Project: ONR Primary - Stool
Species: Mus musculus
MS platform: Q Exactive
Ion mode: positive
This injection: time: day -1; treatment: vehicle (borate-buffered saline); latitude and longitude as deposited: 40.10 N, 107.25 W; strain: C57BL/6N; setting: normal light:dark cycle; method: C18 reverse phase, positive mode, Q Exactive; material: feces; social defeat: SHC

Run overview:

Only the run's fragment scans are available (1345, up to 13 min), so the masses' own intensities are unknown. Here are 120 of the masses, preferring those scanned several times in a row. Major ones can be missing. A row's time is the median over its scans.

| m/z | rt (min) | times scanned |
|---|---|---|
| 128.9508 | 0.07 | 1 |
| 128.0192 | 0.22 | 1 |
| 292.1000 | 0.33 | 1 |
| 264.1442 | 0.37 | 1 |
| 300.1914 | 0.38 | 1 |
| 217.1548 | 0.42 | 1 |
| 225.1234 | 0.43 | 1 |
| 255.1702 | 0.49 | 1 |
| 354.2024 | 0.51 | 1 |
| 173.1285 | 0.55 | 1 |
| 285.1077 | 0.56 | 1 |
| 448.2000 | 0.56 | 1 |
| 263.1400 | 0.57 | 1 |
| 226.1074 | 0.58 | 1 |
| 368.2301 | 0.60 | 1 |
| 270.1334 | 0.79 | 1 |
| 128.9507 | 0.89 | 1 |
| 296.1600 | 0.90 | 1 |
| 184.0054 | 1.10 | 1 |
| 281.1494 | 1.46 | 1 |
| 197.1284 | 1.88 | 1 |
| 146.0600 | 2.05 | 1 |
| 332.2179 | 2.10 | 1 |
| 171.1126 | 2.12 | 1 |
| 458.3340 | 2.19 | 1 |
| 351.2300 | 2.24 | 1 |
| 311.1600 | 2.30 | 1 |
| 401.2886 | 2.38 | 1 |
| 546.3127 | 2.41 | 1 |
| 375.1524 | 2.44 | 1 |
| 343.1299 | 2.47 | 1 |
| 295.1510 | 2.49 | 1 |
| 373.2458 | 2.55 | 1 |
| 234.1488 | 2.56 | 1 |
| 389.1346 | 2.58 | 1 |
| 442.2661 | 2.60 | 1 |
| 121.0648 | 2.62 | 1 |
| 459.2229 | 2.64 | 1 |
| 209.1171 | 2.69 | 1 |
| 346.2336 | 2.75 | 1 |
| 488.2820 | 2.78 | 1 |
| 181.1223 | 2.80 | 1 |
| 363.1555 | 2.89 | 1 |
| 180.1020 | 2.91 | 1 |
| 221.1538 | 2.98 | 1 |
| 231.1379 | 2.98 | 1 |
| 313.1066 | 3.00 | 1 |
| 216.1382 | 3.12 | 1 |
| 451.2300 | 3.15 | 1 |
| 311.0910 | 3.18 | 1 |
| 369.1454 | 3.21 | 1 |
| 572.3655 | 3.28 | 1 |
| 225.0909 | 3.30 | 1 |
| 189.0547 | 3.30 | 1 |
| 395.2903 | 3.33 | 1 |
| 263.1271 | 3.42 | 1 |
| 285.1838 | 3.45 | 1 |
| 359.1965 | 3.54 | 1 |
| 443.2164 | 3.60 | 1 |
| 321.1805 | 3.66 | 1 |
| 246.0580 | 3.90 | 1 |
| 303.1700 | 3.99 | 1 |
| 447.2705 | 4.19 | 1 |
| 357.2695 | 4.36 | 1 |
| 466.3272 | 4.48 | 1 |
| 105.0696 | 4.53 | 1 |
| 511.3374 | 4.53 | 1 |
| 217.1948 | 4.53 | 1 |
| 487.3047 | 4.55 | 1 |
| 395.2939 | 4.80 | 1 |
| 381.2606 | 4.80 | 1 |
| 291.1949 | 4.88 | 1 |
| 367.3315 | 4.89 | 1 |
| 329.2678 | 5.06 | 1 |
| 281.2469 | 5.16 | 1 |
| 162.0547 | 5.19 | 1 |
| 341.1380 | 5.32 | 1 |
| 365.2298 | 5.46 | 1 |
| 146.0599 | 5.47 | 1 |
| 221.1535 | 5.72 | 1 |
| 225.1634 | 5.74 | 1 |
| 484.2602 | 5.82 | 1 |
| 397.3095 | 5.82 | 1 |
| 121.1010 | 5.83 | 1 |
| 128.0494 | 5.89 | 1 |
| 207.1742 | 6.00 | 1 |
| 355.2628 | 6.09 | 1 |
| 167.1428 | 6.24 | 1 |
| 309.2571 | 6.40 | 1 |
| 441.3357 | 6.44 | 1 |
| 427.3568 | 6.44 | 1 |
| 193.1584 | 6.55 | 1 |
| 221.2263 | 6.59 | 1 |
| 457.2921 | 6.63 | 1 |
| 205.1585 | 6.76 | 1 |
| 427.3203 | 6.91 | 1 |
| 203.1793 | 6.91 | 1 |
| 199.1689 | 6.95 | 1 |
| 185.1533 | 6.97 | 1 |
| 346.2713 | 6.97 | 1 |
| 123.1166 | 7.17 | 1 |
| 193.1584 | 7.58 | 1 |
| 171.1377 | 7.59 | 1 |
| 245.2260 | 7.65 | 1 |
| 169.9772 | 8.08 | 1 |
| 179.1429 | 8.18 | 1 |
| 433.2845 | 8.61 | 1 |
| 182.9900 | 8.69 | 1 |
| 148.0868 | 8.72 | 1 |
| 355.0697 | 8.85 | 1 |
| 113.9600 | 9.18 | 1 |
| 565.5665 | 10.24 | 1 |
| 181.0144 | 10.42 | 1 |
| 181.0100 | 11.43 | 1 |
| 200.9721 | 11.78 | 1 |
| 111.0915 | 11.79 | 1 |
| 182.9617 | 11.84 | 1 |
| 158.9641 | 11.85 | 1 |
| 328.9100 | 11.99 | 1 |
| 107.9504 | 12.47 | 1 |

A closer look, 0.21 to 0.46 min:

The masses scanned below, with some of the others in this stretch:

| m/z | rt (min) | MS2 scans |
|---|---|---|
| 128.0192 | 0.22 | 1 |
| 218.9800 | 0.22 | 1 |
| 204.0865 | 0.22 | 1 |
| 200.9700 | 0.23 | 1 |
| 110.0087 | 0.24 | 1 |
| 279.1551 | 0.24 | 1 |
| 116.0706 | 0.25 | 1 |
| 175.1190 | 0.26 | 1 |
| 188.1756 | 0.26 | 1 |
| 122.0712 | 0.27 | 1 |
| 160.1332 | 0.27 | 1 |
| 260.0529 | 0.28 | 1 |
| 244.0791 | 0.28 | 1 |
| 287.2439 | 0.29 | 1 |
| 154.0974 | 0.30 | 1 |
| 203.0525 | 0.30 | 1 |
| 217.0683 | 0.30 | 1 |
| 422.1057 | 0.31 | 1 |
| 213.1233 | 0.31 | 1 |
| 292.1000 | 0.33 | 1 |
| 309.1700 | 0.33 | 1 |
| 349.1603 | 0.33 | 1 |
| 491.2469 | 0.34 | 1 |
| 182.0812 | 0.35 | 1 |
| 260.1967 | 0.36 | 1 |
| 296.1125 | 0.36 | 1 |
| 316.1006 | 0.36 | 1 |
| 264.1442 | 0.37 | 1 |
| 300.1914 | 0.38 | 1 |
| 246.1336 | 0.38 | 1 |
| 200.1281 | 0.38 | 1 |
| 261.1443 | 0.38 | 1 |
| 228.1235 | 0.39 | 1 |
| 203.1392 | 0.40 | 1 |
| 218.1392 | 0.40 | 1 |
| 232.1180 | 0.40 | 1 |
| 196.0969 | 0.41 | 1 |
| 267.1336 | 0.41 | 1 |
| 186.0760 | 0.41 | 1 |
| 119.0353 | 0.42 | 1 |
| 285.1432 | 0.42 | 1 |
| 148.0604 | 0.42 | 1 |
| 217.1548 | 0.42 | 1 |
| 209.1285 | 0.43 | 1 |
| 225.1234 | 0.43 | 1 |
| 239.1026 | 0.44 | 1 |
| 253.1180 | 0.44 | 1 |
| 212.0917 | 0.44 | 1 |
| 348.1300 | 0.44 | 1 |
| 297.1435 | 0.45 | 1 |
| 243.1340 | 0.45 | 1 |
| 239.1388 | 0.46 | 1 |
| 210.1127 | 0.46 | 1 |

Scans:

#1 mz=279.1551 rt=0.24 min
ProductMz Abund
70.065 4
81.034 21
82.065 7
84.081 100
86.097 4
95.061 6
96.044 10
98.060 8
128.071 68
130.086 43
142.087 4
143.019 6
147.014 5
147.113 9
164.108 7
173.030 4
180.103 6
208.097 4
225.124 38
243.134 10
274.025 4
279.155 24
Level 3: related to the [M+H]+ ion of fructosyl-lysine, NC(CCCCNCC(=O)C(O)C(O)C(O)CO)C(=O)O, with -CH2O (-30.0106 Da). Likely C11H22N2O6, observed as [M+H]+. The scaffold is a hypothesis.
Peak assignments: 279.155 C11H23N2O6+ precursor; 243.134 C11H19N2O4+; 225.124 C11H17N2O3+; 208.097 C11H14NO3+; 180.103 C10H14NO2+; 164.108 C10H14NO+; 147.113 C6H15N2O2+; 142.087 C7H12NO2+; 130.086 C6H12NO2+; 128.071 C6H10NO2+; 98.060 C5H8NO+; 96.044 C5H6NO+; 86.097 C5H12N+; 84.081 C5H10N+; 82.065 C5H8N+; 81.034 C5H5O+; 70.065 C4H8N+

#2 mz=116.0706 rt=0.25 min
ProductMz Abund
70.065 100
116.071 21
Composition C5H10NO2+; not identified further. Confidence 1.00. Likely class: Carboxylic acids and derivatives. May be an in-source fragment.
Peak assignments: 116.071 C5H10NO2+ precursor; 70.065 C4H8N+

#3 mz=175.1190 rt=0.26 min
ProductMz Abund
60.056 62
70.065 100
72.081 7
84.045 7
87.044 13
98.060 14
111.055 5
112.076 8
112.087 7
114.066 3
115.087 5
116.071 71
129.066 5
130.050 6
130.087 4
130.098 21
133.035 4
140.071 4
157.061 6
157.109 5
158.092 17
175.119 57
Tentative: Arginine (C6H14N4O2, [M+H]+), N=C(N)NCCCC(N)C(=O)O, or a close isomer. Class: Organic acids and derivatives > Carboxylic acids and derivatives.
Peak assignments: 175.119 C6H15N4O2+ precursor; 158.092 C6H12N3O2+; 157.109 C6H13N4O+; 130.098 C5H12N3O+; 116.071 C5H10NO2+; 115.087 C5H11N2O+; 112.087 C5H10N3+; 98.060 C5H8NO+; 72.081 C4H10N+; 70.065 C4H8N+

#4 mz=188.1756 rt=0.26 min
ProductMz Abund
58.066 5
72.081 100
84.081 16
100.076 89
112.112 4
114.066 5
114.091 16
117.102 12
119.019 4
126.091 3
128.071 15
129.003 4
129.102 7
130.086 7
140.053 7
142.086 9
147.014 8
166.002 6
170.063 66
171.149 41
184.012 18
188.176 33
Level 2: N1-Acetylspermidine | C9H21N3O | [M+H]+ | CC(=O)NCCCNCCCCN. (Organic acids and derivatives > Carboximidic acids and derivatives).
Peak assignments: 188.176 C9H22N3O+ precursor; 171.149 C9H19N2O+; 129.102 C6H13N2O+ (piece *CNCCCNC(C)=O); 117.102 C5H13N2O+ (piece *NCCCNC(C)=O); 114.091 C6H12NO+; 112.112 C7H14N+; 100.076 C5H10NO+ (piece *CCCNC(C)=O); 84.081 C5H10N+; 72.081 C4H10N+ (piece *CCCCN); 58.066 C3H8N+

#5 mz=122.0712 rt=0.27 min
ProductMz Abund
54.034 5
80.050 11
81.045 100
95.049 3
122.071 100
Composition C6H8N3+; not identified further. Confidence 1.00.
Peak assignments: 122.071 C6H8N3+ precursor; 81.045 C4H5N2+; 80.050 C5H6N+; 54.034 C3H4N+

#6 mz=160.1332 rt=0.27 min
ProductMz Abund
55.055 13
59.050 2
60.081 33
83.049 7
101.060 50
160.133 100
Composition C8H18NO2+; not identified further. Confidence 1.00.
Peak assignments: 160.133 C8H18NO2+ precursor; 101.060 C5H9O2+; 83.049 C5H7O+; 60.081 C3H10N+; 55.055 C4H7+

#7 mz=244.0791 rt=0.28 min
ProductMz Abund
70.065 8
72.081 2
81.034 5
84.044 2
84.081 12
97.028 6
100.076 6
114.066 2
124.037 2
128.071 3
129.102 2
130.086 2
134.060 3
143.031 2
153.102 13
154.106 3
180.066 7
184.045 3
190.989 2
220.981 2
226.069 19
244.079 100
Likely formula C8H15NO6 ([M+Na]+, ion C8H15NNaO6+). Confidence 0.93. Likely class: Organooxygen compounds.
Ranked candidates for C8H15NO6 [M+Na]+: N-acetylglucosamine, CC(=O)NC1C(O)OC(CO)C(O)C1O: 18%; N-Acetyl-D-Mannosamine, CC(=O)NC(C=O)C(O)C(O)C(O)CO: 10%; something else: 72%
Peak assignments: 244.079 C8H15NNaO6+ precursor; 226.069 C8H13NNaO5+; 143.031 C4H8NaO4+; 134.060 C8H8NO+; 130.086 C6H12NO2+; 128.071 C6H10NO2+; 124.037 C4H7NNaO2+; 100.076 C5H10NO+; 97.028 C5H5O2+; 84.081 C5H10N+; 84.044 C4H6NO+; 81.034 C5H5O+; 72.081 C4H10N+; 70.065 C4H8N+

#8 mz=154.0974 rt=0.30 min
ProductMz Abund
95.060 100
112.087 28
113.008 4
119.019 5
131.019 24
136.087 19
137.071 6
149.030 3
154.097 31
C7H11N3O, seen as [M+H]+. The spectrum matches N-Acetylhistamine, C(C)(=O)NCCc1c[nH]cn1 (MSI level 2). A positional isomer or stereoisomer could give the same spectrum. Class: Organic acids and derivatives > Carboxylic acids and derivatives.
Peak assignments: 154.097 C7H12N3O+ precursor; 137.071 C7H9N2O+; 136.087 C7H10N3+; 112.087 C5H10N3+; 95.060 C5H7N2+ (piece *CCc1c[nH]cn1)

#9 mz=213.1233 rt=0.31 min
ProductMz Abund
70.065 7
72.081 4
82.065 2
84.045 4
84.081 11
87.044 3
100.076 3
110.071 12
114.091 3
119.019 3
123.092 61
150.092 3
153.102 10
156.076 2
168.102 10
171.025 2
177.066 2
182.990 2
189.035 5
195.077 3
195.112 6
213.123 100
Composition C10H17N2O3+; not identified further. Confidence 0.92.
Peak assignments: 213.123 C10H17N2O3+ precursor; 195.112 C10H15N2O2+; 168.102 C9H14NO2+; 153.102 C8H13N2O+; 150.092 C9H12NO+; 123.092 C7H11N2+; 114.091 C6H12NO+; 100.076 C5H10NO+; 87.044 C4H7O2+; 84.081 C5H10N+; 84.045 C4H6NO+; 72.081 C4H10N+; 70.065 C4H8N+

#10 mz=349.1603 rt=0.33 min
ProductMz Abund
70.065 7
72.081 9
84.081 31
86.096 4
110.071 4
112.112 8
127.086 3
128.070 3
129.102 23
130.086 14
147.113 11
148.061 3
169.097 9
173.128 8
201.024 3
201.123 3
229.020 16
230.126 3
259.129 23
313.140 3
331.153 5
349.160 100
Best ion formula, uncertain: C14H25N2O8+. Confidence 0.55. Likely class: Carboxylic acids and derivatives.
Peak assignments: 349.160 C14H25N2O8+ precursor; 313.140 C14H21N2O6+; 259.129 C11H19N2O5+; 201.123 C9H17N2O3+; 173.128 C8H17N2O2+; 169.097 C8H13N2O2+; 148.061 C5H10NO4+; 147.113 C6H15N2O2+; 130.086 C6H12NO2+; 129.102 C6H13N2O+; 128.070 C6H10NO2+; 127.086 C6H11N2O+; 112.112 C7H14N+; 86.096 C5H12N+; 84.081 C5H10N+; 72.081 C4H10N+; 70.065 C4H8N+

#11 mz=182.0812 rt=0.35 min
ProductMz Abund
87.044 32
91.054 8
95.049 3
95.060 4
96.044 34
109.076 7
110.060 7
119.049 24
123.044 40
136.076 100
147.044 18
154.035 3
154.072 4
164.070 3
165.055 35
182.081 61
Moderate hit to Tyrosine, NC(Cc1ccc(O)cc1)C(=O)O; C9H11NO3 as [M+H]+. The formula is firmer than the structure. Class: Organic acids and derivatives / Carboxylic acids and derivatives.
Peak assignments: 182.081 C9H12NO3+ precursor; 165.055 C9H9O3+; 147.044 C9H7O2+; 136.076 C8H10NO+; 123.044 C7H7O2+; 119.049 C8H7O+; 95.049 C6H7O+; 91.054 C7H7+

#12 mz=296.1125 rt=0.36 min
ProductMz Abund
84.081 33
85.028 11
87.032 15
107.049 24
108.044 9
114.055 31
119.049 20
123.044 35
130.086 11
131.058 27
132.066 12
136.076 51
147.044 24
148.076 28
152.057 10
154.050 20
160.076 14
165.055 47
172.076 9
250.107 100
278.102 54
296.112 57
Composition C14H18NO6+; not identified further. Confidence 0.99. Likely class: Carboxylic acids and derivatives.
Peak assignments: 296.112 C14H18NO6+ precursor; 278.102 C14H16NO5+; 250.107 C13H16NO4+; 172.076 C11H10NO+; 165.055 C9H9O3+; 160.076 C10H10NO+; 154.050 C7H8NO3+; 148.076 C9H10NO+; 147.044 C9H7O2+; 136.076 C8H10NO+; 132.066 C5H10NO3+; 130.086 C6H12NO2+; 123.044 C7H7O2+; 119.049 C8H7O+; 114.055 C5H8NO2+; 108.044 C6H6NO+; 107.049 C7H7O+; 85.028 C4H5O2+; 84.081 C5H10N+

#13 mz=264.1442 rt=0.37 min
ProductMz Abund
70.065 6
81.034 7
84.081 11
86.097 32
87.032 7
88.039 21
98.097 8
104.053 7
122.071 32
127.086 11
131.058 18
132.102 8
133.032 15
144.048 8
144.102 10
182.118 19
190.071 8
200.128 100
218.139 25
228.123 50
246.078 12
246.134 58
Likely formula C11H21NO6 ([M+H]+, ion C11H22NO6+). Confidence 0.96. Likely class: Carboxylic acids and derivatives.
Ranked candidates for C11H21NO6 [M+H]+: CC(C)CC(NCC(=O)C(O)C(O)CO)C(=O)O: 19%; CC(C)CC(NCC1(O)OCC(O)C1O)C(=O)O (in silico): 6%; something else: 75%
Peak assignments: 246.134 C11H20NO5+; 228.123 C11H18NO4+; 218.139 C10H20NO4+; 200.128 C10H18NO3+; 190.071 C7H12NO5+; 182.118 C10H16NO2+; 144.102 C7H14NO2+; 132.102 C6H14NO2+; 98.097 C6H12N+; 88.039 C3H6NO2+; 86.097 C5H12N+; 84.081 C5H10N+; 81.034 C5H5O+; 70.065 C4H8N+

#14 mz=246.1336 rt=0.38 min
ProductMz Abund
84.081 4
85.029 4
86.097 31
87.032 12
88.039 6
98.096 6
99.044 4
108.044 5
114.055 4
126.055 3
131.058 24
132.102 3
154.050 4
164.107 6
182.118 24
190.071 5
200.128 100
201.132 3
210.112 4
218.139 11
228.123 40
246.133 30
Elutes with scan 13, and together they fit one molecule, C11H21NO6, as [M+H]+ there and [M+H-H2O]+ here. So this ion is probably C11H20NO5+.
Peak assignments: 246.133 C11H20NO5+ precursor; 228.123 C11H18NO4+; 218.139 C10H20NO4+; 210.112 C11H16NO3+; 200.128 C10H18NO3+; 190.071 C7H12NO5+; 182.118 C10H16NO2+; 164.107 C10H14NO+; 108.044 C6H6NO+; 99.044 C5H7O2+; 98.096 C6H12N+; 88.039 C3H6NO2+; 86.097 C5H12N+; 84.081 C5H10N+

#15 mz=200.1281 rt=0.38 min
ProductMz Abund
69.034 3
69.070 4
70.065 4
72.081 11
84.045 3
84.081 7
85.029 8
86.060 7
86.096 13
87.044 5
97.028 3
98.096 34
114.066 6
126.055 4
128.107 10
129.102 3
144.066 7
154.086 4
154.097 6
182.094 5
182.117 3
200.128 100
Composition C10H18NO3+; not identified further. Confidence 1.00.
Peak assignments: 200.128 C10H18NO3+ precursor; 182.117 C10H16NO2+; 182.094 C10H14O3+•; 154.086 C8H12NO2+; 144.066 C6H10NO3+; 128.107 C7H14NO+; 126.055 C6H8NO2+; 98.096 C6H12N+; 97.028 C5H5O2+; 87.044 C4H7O2+; 86.096 C5H12N+; 86.060 C4H8NO+; 85.029 C4H5O2+; 84.081 C5H10N+; 84.045 C4H6NO+; 72.081 C4H10N+; 70.065 C4H8N+; 69.070 C5H9+; 69.034 C4H5O+

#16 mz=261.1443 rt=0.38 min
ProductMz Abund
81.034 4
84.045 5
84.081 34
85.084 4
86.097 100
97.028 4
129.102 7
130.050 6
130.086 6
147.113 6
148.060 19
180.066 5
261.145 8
Tentative: Leu-Glu (C11H20N2O5, [M+H]+), CC(C)CC(N)C(=O)NC(CCC(=O)O)C(=O)O, or a close isomer. Class: Carboxylic acids and derivatives.
Peak assignments: 261.145 C11H21N2O5+ precursor; 148.060 C5H10NO4+; 147.113 C6H15N2O2+; 130.086 C6H12NO2+; 130.050 C5H8NO3+; 129.102 C6H13N2O+; 86.097 C5H12N+; 84.081 C5H10N+; 84.045 C4H6NO+

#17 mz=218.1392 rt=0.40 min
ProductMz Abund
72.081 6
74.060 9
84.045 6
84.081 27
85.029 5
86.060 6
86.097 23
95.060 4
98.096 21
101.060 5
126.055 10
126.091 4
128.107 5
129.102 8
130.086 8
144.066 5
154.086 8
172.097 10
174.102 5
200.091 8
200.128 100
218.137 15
Composition C10H20NO4+; not identified further. Confidence 1.00.
Peak assignments: 218.137 C10H20NO4+ precursor; 200.128 C10H18NO3+; 172.097 C8H14NO3+; 154.086 C8H12NO2+; 144.066 C6H10NO3+; 130.086 C6H12NO2+; 128.107 C7H14NO+; 101.060 C5H9O2+; 98.096 C6H12N+; 86.097 C5H12N+; 86.060 C4H8NO+; 85.029 C4H5O2+; 84.081 C5H10N+; 84.045 C4H6NO+; 74.060 C3H8NO+; 72.081 C4H10N+

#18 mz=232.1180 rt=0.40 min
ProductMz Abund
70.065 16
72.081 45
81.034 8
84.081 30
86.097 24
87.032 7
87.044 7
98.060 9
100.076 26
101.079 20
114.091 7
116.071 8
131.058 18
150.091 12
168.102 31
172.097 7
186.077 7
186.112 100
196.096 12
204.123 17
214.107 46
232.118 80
Composition C10H18NO5+; not identified further. Confidence 0.99. Likely class: Carboxylic acids and derivatives.
Peak assignments: 232.118 C10H18NO5+ precursor; 214.107 C10H16NO4+; 204.123 C9H18NO4+; 196.096 C10H14NO3+; 186.112 C9H16NO3+; 186.077 C8H12NO4+; 172.097 C8H14NO3+; 168.102 C9H14NO2+; 150.091 C9H12NO+; 116.071 C5H10NO2+; 114.091 C6H12NO+; 100.076 C5H10NO+; 98.060 C5H8NO+; 87.044 C4H7O2+; 86.097 C5H12N+; 84.081 C5H10N+; 81.034 C5H5O+; 72.081 C4H10N+; 70.065 C4H8N+

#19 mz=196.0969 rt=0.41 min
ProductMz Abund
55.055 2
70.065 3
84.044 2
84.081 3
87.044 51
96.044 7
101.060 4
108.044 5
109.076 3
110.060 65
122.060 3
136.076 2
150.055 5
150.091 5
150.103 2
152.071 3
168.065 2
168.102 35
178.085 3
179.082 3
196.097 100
Composition C10H14NO3+; not identified further. Confidence 0.99.
Peak assignments: 196.097 C10H14NO3+ precursor; 178.085 C10H12NO2+; 168.102 C9H14NO2+; 152.071 C8H10NO2+; 150.091 C9H12NO+; 150.055 C8H8NO2+; 110.060 C6H8NO+; 108.044 C6H6NO+; 101.060 C5H9O2+; 96.044 C5H6NO+; 87.044 C4H7O2+; 84.081 C5H10N+; 70.065 C4H8N+

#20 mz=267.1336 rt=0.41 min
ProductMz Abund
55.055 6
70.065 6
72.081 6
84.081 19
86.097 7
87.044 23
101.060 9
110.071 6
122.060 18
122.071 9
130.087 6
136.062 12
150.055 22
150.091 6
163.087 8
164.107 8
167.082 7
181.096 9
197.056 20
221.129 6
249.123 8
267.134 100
Best ion formula, uncertain: C13H19N2O4+. Confidence 0.61.
Peak assignments: 267.134 C13H19N2O4+ precursor; 249.123 C13H17N2O3+; 221.129 C12H17N2O2+; 197.056 C8H9N2O4+; 181.096 C9H13N2O2+; 167.082 C8H11N2O2+; 164.107 C10H14NO+; 163.087 C9H11N2O+; 150.091 C9H12NO+; 150.055 C8H8NO2+; 130.087 C6H12NO2+; 122.060 C7H8NO+; 101.060 C5H9O2+; 87.044 C4H7O2+; 86.097 C5H12N+; 84.081 C5H10N+; 72.081 C4H10N+; 70.065 C4H8N+; 55.055 C4H7+

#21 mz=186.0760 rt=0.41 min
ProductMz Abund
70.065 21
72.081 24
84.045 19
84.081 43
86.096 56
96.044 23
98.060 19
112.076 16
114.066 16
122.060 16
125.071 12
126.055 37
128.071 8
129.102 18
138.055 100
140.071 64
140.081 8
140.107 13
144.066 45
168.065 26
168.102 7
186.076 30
Composition C8H12NO4+; not identified further. Confidence 1.00.
Ranked candidates: N-acetylglucosamine, CC(=O)NC1C(O)OC(CO)C(O)C1O as [M+H-2H2O]+: 28%; CC(=O)NC1=CC(O)C(CO)OC1O as [M+H-H2O]+: 7%; CC(=O)NC1C2OCC(O2)C(O)C1O as [M+H-H2O]+: 6%; N-Acetyl-D-Mannosamine, CC(=O)NC(C=O)C(O)C(O)C(O)CO as [M+H-2H2O]+: 5%; CC(=O)NC1C(O)OC2COC1C2O as [M+H-H2O]+: 3%; something else: 51%
Peak assignments: 186.076 C8H12NO4+ precursor; 168.065 C8H10NO3+; 144.066 C6H10NO3+; 140.071 C7H10NO2+; 138.055 C7H8NO2+; 128.071 C6H10NO2+; 126.055 C6H8NO2+; 122.060 C7H8NO+; 112.076 C6H10NO+; 98.060 C5H8NO+; 96.044 C5H6NO+; 86.096 C5H12N+; 84.081 C5H10N+; 84.045 C4H6NO+; 72.081 C4H10N+; 70.065 C4H8N+

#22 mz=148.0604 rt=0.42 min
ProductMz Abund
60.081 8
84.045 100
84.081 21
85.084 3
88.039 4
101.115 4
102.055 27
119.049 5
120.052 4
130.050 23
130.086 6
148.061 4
Tentative: glutamic acid (C5H9NO4, [M+H]+), OC(=O)CCC(N)C(=O)O, or a close isomer. (Carboxylic acids and derivatives).
Peak assignments: 148.061 C5H10NO4+ precursor; 130.050 C5H8NO3+; 102.055 C4H8NO2+; 84.045 C4H6NO+

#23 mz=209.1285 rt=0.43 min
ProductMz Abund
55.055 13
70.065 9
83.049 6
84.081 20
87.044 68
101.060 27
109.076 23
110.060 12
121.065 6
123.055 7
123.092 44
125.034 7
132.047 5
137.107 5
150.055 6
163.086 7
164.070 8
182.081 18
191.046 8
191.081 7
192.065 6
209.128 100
Best ion formula, uncertain: C11H17N2O2+. Confidence 0.78.
Peak assignments: 209.128 C11H17N2O2+ precursor; 164.070 C9H10NO2+; 163.086 C9H11N2O+; 150.055 C8H8NO2+; 137.107 C8H13N2+; 125.034 C5H5N2O2+; 123.092 C7H11N2+; 123.055 C6H7N2O+; 121.065 C8H9O+; 110.060 C6H8NO+; 109.076 C6H9N2+; 101.060 C5H9O2+; 87.044 C4H7O2+; 84.081 C5H10N+; 83.049 C5H7O+; 70.065 C4H8N+; 55.055 C4H7+

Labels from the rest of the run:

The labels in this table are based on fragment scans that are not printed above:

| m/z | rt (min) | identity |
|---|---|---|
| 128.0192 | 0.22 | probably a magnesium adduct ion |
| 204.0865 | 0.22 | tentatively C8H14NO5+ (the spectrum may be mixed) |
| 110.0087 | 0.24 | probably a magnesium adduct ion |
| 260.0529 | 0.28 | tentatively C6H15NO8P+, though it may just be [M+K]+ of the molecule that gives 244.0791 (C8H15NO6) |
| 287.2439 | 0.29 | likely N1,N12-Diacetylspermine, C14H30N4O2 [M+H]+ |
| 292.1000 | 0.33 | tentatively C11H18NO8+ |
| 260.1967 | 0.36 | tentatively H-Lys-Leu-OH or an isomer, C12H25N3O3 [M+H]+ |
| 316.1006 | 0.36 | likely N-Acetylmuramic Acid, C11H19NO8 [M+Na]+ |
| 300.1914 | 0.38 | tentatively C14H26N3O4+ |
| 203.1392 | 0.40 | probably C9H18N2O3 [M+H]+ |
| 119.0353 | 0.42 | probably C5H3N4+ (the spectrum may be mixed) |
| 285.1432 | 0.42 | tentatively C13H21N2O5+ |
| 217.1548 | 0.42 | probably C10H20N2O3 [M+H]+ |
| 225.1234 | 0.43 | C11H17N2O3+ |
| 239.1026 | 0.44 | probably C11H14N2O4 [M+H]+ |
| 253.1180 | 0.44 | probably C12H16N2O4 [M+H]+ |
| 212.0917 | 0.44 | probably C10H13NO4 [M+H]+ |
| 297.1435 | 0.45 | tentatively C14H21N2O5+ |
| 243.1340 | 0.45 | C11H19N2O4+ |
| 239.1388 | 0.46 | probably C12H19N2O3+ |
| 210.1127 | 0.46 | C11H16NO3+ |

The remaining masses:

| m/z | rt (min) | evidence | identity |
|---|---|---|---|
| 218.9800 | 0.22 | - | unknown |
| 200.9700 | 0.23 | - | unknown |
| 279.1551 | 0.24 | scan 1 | probably C11H22N2O6 [M+H]+ |
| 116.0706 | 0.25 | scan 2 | C5H10NO2+ |
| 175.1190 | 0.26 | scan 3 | tentatively Arginine or an isomer, C6H14N4O2 [M+H]+ |
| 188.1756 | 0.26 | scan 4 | putatively N1-Acetylspermidine, C9H21N3O [M+H]+ |
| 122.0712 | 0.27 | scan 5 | C6H8N3+ |
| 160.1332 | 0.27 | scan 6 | C8H18NO2+ |
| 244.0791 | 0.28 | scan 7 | probably C8H15NO6 [M+Na]+ |
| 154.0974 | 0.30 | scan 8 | putatively N-Acetylhistamine, C7H11N3O [M+H]+ |
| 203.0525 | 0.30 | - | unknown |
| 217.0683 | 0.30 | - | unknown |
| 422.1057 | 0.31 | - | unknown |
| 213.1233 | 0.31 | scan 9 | C10H17N2O3+ |
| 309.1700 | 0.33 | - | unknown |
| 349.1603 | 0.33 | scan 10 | tentatively C14H25N2O8+ |
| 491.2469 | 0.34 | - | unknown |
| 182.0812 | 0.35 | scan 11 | tentatively Tyrosine or an isomer, C9H11NO3 [M+H]+ |
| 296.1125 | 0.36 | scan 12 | C14H18NO6+ |
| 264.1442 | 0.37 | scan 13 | probably C11H21NO6 [M+H]+ |
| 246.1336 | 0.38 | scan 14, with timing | probably [M+H-H2O]+ of the molecule that gives 264.1442 (C11H21NO6) |
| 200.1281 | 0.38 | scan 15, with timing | probably [M+H-NH3]+ of the molecule that gives 217.1548 (C10H20N2O3) |
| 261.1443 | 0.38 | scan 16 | tentatively Leu-Glu or an isomer, C11H20N2O5 [M+H]+ |
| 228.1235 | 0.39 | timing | probably [M+H-2H2O]+ of the molecule that gives 264.1442 (C11H21NO6) |
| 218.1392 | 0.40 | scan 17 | C10H20NO4+ |
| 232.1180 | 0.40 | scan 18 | C10H18NO5+ |
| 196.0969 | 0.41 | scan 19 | C10H14NO3+ |
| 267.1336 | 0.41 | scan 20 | tentatively C13H19N2O4+ |
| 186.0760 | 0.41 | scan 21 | C8H12NO4+ |
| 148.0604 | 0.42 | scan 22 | tentatively glutamic acid or an isomer, C5H9NO4 [M+H]+ |
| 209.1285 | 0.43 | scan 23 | tentatively C11H17N2O2+ |
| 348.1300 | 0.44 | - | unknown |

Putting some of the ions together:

- At 0.37 min, 3 masses probably come from one molecule, C11H21NO6: 264.1442 [M+H]+, 246.1336 [M+H-H2O]+ and 228.1235 [M+H-2H2O]+.
- At 0.42 min, 2 masses probably come from one molecule, C10H20N2O3: 217.1548 [M+H]+ and 200.1281 [M+H-NH3]+.